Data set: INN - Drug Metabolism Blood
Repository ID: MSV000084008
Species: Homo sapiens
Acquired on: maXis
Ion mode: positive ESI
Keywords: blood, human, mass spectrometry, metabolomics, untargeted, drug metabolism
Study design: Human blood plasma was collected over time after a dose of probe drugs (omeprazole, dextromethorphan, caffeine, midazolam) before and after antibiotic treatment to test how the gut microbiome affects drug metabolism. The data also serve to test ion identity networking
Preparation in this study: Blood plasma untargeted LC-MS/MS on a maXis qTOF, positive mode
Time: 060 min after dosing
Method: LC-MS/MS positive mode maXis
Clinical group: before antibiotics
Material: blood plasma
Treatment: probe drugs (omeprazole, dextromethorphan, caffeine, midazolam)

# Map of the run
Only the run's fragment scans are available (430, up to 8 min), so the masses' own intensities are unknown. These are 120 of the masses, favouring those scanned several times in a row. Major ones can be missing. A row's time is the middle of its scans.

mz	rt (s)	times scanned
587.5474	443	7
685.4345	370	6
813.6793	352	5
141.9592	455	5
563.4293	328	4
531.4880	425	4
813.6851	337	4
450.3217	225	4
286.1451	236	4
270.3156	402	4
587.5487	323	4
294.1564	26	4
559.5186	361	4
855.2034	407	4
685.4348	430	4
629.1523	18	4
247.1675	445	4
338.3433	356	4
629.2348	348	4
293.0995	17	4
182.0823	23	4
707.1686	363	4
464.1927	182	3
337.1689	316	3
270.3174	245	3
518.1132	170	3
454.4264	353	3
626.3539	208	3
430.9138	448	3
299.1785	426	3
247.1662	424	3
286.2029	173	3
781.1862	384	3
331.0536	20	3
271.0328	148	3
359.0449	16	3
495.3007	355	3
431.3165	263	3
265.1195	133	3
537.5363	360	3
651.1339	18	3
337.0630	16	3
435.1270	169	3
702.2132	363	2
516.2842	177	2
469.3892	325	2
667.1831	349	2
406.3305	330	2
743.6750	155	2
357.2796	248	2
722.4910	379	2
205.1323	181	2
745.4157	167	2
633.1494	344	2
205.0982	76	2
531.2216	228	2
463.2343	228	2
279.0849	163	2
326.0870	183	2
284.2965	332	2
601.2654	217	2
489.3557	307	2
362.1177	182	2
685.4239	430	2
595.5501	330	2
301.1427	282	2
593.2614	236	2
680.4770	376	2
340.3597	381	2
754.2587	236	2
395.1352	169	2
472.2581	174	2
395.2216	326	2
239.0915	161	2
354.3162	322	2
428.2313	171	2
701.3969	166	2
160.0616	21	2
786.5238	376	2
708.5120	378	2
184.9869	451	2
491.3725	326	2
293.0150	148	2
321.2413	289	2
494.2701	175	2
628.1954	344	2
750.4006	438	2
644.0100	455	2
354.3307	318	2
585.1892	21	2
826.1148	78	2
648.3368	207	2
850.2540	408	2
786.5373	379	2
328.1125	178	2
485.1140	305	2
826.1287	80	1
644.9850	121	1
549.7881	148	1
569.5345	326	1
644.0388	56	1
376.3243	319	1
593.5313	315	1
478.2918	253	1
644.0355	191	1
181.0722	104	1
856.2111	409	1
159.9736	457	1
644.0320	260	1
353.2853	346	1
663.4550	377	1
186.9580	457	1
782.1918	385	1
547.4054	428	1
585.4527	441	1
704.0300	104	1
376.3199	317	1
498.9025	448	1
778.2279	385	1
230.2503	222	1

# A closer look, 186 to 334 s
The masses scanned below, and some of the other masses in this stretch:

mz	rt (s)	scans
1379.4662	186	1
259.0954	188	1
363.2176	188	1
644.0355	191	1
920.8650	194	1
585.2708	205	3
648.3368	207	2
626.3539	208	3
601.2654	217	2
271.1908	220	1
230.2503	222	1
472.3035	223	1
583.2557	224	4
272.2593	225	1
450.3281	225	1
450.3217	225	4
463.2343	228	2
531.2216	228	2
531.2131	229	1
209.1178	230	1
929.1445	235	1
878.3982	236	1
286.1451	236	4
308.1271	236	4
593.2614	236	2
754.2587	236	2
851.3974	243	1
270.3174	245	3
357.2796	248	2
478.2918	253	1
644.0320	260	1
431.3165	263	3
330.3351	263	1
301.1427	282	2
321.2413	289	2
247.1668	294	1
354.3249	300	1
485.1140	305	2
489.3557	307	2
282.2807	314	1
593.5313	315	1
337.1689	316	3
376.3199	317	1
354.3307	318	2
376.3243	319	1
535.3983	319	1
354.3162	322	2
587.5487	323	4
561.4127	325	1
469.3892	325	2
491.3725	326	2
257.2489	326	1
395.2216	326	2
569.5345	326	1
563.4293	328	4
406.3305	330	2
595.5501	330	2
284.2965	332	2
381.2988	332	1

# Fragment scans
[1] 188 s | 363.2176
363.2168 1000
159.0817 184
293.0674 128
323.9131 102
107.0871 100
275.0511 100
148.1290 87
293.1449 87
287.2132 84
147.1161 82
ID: Best ion formula, uncertain: C21H31O5+.

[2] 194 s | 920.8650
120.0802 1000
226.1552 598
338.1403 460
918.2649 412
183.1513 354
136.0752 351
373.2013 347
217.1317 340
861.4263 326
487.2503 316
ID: Best ion formula, uncertain: C58H114NO6+. Some main peaks are unassigned, so the spectrum may be mixed.

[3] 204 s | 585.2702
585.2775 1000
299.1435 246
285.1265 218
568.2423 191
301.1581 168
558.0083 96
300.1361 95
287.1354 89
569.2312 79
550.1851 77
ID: Best ion formula, uncertain: C33H37N4O6+. A better scan would help confirm this.
Peaks: 287.1354 C11H19N4O5+; 299.1435 C22H19O+; 568.2423 C33H34N3O6+ (NH3 lost); 585.2775 precursor
Possible structures for C33H36N4O6 [M+H]+ (probability): C=CC1=C(C)C(=O)NC1=Cc1[nH]c(Cc2[nH]c(C=C3NC(=O)C(C)=C3C=C)c(C)c2CCC(=O)O)c(CCC(=O)O)c1C (0.08); C=Cc1c(O)[nH]c(=Cc2[nH]c(Cc3[nH]c(C=c4[nH]c(O)c(C=C)c4=C)c(C)c3CCC(=O)O)c(CCC(=O)O)c2C)c1=C (0.04); C=C=c1c(C)c(O)[nH]c1=Cc1[nH]c(Cc2[nH]c(C=c3[nH]c(O)c(C)c3=C=C)c(C)c2CCC(=O)O)c(CCC(=O)O)c1C (0.03); other (0.85)

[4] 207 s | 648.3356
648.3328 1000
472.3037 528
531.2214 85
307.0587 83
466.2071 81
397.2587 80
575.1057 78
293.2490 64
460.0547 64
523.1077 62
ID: Best ion formula, uncertain: C32H51NNaO11+. A better scan would help confirm this.
Peaks: 293.2490 C19H33O2+; 472.3037 C26H43NNaO5+ (C6H8O6 lost); 531.2214 C26H36NaO10+ (C6H15NO lost); 648.3328 precursor

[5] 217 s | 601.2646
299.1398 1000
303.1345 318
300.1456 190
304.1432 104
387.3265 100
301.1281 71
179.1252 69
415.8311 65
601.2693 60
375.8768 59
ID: Best ion formula, uncertain: C33H37N4O7+. A better scan would help confirm this.
Peaks: 304.1432 C19H18N3O+; 601.2693 precursor

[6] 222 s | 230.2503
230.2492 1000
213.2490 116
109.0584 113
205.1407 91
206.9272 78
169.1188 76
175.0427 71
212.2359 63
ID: Best ion formula, uncertain: C14H32NO+. A better scan would help confirm this.

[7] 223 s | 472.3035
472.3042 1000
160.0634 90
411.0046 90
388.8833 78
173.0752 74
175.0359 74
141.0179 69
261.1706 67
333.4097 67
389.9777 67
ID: The ion is C26H43NNaO5+. Another ion of the same compound would help confirm this.

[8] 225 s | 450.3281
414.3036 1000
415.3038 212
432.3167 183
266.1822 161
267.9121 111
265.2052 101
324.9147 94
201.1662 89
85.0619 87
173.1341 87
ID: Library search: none. No confident formula. Neutral losses: H2O to 432.3167, 2 H2O to 414.3036.

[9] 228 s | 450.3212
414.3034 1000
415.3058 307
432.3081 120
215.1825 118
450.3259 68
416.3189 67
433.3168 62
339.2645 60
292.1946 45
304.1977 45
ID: Tentative: Glycoursodeoxycholic acid (C26H43NO5, [M+H]+), CC(CCC(=O)NCC(=O)O)C1CCC2C3C(O)CC4CC(O)CCC4(C)C3CCC12C, or a close isomer. Ambiguous: Glycohyodeoxycholic acid (CC(CCC(=O)NCC(=O)O)C1CCC2C3CC(O)C4CC(O)CCC4(C)C3CCC12C) fits too. Compound class: Steroids and steroid derivatives.
Peaks: 339.2645 C24H35O+; 414.3034 C26H40NO3+ (2 H2O lost); 432.3081 C26H42NO4+ (H2O lost); 450.3259 precursor

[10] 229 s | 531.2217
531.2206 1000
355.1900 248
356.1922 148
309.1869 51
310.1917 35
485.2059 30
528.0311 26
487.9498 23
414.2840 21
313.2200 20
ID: Best ion formula, uncertain: C26H36NaO10+. A better scan would help confirm this.
Peaks: 309.1869 C21H25O2+; 313.2200 C21H29O2+; 531.2206 precursor

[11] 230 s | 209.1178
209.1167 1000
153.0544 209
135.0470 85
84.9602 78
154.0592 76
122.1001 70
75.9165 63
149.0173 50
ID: Likely formula C12H16O3 ([M+H]+, ion C12H17O3+).

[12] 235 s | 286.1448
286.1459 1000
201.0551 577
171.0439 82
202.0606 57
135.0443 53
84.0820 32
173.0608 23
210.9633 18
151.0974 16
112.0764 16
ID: Piperine, C17H19NO3, [M+H]+, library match (level 2). SMILES O1COc2ccc(C=CC=CC(=O)N3CCCCC3)cc21. Belongs to Alkaloids and derivatives.
Peaks: 84.0820 C5H10N+ tetrahydropyridinium (piperidine type); 112.0764 C6H10NO+ (piece *C(=O)N1CCCCC1); 135.0443 C8H7O2+ (C9H13NO lost); 171.0439 C11H7O2+ (C6H13NO lost); 173.0608 C11H9O2+ (piece *C=CC=Cc1ccc2c(c1)OCO2); 201.0551 C12H9O3+ (piece *C(=O)C=CC=Cc1ccc2c(c1)OCO2); 286.1459 precursor

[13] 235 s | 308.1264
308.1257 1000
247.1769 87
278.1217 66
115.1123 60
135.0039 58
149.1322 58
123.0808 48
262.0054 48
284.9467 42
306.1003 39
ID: Elutes with scan 12, and together they fit one molecule, C17H19NO3, as [M+H]+ there and [M+Na]+ here. That would make the ion C17H19NNaO3+.

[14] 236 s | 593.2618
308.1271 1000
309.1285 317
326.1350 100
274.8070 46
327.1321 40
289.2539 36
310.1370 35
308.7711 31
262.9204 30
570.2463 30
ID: Comes out with scan 12, and the two masses fit one molecule, C17H19NO3, as [M+H]+ there and [2M+Na]+ here. The ion is then C34H38N2NaO6+.

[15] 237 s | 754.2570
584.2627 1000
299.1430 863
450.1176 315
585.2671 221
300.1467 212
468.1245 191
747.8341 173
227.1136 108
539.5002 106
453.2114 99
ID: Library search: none. Candidate ion formulas, none certain: C34H44NO18+, score 0.24.

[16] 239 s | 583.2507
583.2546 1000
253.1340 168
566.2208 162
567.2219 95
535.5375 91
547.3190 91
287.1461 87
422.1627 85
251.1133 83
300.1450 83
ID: Best ion formula, uncertain: C33H35N4O6+. A better scan would help confirm this.

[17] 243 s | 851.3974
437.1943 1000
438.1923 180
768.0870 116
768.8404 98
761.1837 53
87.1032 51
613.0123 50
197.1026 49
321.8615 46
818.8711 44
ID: Best ion formula, uncertain: C48H60NaO12+. A better scan would help confirm this.
Peaks: 197.1026 C7H17O6+

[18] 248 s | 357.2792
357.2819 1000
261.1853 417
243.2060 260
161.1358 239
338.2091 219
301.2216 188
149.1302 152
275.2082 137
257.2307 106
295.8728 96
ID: The ion is C24H37O2+. A better scan would help confirm this.

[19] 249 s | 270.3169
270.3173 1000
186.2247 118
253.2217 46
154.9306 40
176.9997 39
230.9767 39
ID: Best ion formula, uncertain: C18H40N+.

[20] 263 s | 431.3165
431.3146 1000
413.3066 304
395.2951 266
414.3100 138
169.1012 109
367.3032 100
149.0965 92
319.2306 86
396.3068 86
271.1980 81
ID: Best ion formula, uncertain: C27H43O4+.
Peaks: 149.0965 C10H13O+; 169.1012 C13H13+; 319.2306 C20H31O3+ (C7H12O lost); 367.3032 C26H39O+ (CH2O2 + H2O lost); 395.2951 C27H39O2+ (2 H2O lost); 413.3066 C27H41O3+ (H2O lost); 431.3146 precursor

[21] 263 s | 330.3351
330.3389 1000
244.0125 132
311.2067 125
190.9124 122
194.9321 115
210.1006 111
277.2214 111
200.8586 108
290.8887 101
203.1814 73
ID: Best ion formula, uncertain: C20H44NO2+. A better scan would help confirm this.

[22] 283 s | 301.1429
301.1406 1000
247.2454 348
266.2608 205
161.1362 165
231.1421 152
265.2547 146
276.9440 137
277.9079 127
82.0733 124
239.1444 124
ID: Best ion formula, uncertain: C16H22NaO4+. A better scan would help confirm this. Some main peaks are unassigned, so the spectrum may be mixed.

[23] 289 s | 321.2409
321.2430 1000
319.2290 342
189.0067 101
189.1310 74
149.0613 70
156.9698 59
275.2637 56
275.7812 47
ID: The ion is C20H33O3+. A better scan would help confirm this.

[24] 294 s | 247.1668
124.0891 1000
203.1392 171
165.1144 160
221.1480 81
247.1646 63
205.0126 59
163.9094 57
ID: Best ion formula, uncertain: C12H19N6+. A better scan would help confirm this. Some main peaks are unassigned, so the spectrum may be mixed.

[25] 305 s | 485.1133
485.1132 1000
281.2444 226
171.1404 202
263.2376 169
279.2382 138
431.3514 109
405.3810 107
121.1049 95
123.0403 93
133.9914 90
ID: Best ion formula, uncertain: C23H21F3N2NaO3S+. Another ion of the same compound would help confirm this.

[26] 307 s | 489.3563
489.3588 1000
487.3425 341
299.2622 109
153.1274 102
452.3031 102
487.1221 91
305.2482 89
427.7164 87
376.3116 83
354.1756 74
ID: The ion is C30H49O5+. A better scan would help confirm this.

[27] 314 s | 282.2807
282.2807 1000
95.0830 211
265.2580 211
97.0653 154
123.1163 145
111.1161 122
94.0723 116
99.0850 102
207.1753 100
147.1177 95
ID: The ion is C18H36NO+. A better scan would help confirm this.

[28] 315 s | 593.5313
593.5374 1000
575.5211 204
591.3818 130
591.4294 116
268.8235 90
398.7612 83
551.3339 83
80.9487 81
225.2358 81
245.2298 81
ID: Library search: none. No confident formula. Neutral losses: H2O to 575.5211.

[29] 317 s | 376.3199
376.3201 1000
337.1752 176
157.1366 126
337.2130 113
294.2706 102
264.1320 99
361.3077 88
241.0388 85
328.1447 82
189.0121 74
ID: Best ion formula, uncertain: C24H42NO2+. A better scan would help confirm this.

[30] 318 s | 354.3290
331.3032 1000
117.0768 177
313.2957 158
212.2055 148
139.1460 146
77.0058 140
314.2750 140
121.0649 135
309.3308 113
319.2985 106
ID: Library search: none. No confident formula.

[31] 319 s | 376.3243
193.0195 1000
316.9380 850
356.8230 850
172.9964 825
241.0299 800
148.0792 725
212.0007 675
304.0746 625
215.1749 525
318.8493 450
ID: Best ion formula, uncertain: C24H42NO2+. A better scan would help confirm this.

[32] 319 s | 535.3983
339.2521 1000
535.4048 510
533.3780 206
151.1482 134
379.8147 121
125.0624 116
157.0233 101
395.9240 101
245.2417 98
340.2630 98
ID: Best ion formula, uncertain: C32H55O6+. A better scan would help confirm this.
Peaks: 151.1482 C11H19+; 339.2521 C20H35O4+ (C12H20O2 lost); 535.4048 precursor

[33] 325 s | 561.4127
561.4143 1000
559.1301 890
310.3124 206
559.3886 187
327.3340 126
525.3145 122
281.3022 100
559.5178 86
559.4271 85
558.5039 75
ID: Best ion formula, uncertain: C32H58NaO6+. A better scan would help confirm this.

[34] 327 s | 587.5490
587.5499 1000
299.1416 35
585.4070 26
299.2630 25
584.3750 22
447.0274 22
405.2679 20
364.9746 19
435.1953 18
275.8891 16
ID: The ion is C36H72N2NaO2+. Another ion of the same compound would help confirm this.

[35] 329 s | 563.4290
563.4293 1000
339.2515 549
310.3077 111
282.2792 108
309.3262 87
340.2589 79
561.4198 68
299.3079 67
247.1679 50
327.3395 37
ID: Likely formula C32H60O6 ([M+Na]+, ion C32H60NaO6+). A better scan would help confirm this.

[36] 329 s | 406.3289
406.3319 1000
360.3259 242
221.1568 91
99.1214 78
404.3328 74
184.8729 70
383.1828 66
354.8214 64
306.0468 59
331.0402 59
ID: Best ion formula, uncertain: C25H44NO3+. A better scan would help confirm this.

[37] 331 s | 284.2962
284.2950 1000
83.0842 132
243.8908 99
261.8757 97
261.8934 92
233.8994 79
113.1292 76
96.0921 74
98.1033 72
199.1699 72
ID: Best ion formula, uncertain: C18H38NO+.

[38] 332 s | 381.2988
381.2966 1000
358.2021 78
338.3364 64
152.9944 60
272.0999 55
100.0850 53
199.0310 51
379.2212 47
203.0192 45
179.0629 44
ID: The ion is C21H42NaO4+. Another ion of the same compound would help confirm this.

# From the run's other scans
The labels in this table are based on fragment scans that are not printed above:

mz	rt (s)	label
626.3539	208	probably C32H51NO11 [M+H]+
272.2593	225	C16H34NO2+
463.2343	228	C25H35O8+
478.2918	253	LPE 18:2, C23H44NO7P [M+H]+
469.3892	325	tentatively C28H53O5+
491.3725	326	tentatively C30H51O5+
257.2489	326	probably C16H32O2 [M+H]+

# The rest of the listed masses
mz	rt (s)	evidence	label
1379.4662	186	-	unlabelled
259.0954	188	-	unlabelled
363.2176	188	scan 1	tentatively C21H31O5+
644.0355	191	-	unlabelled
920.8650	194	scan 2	tentatively C58H114NO6+ (the spectrum may be mixed)
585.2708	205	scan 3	tentatively C33H37N4O6+
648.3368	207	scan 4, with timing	probably [M+Na]+ of the molecule that gives 626.3539 (C32H51NO11)
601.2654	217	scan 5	tentatively C33H37N4O7+
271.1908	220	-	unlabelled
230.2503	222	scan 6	tentatively C14H32NO+
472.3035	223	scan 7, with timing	probably [M+Na]+ of the molecule that gives 450.3217 (tentatively Glycoursodeoxycholic acid or an isomer)
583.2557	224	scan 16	tentatively C33H35N4O6+
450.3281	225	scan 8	unlabelled
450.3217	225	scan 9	tentatively Glycoursodeoxycholic acid or an isomer, C26H43NO5 [M+H]+
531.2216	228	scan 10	tentatively C26H36NaO10+
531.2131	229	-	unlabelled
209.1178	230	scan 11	probably C12H16O3 [M+H]+
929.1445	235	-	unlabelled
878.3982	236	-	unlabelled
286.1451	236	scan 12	putatively Piperine, C17H19NO3 [M+H]+
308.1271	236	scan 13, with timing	probably [M+Na]+ of the molecule that gives 286.1451 (putatively Piperine)
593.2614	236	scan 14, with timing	probably [2M+Na]+ of the molecule that gives 286.1451 (putatively Piperine)
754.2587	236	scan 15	unlabelled
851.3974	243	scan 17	tentatively C48H60NaO12+
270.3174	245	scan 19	tentatively C18H40N+
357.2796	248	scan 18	probably C24H37O2+
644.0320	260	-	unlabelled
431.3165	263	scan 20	tentatively C27H43O4+
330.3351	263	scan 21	tentatively C20H44NO2+
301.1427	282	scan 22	tentatively C16H22NaO4+ (the spectrum may be mixed)
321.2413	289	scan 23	probably C20H33O3+
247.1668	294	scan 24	tentatively C12H19N6+ (the spectrum may be mixed)
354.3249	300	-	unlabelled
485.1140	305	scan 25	tentatively C23H21F3N2NaO3S+
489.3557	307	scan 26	probably C30H49O5+
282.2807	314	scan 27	probably C18H36NO+
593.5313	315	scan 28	unlabelled
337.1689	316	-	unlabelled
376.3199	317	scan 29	tentatively C24H42NO2+
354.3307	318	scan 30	unlabelled
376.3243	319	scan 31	tentatively C24H42NO2+
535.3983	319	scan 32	tentatively C32H55O6+
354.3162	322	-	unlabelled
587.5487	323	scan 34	probably C36H72N2NaO2+
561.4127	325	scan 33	tentatively C32H58NaO6+
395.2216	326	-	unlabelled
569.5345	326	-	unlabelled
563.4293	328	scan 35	probably C32H60O6 [M+Na]+
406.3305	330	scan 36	tentatively C25H44NO3+
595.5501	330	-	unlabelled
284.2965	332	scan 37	tentatively C18H38NO+
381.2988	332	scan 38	probably C21H42NaO4+

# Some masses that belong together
- At 208 s, 2 masses probably come from one molecule, C32H51NO11: 626.3539 [M+H]+ and 648.3368 [M+Na]+.
- At 225 s, 2 masses probably come from one molecule, tentatively Glycoursodeoxycholic acid or an isomer (C26H43NO5): 450.3217 [M+H]+ and 472.3035 [M+Na]+.
- At 236 s, 3 masses probably come from one molecule, putatively Piperine (C17H19NO3): 286.1451 [M+H]+, 308.1271 [M+Na]+ and 593.2614 [2M+Na]+.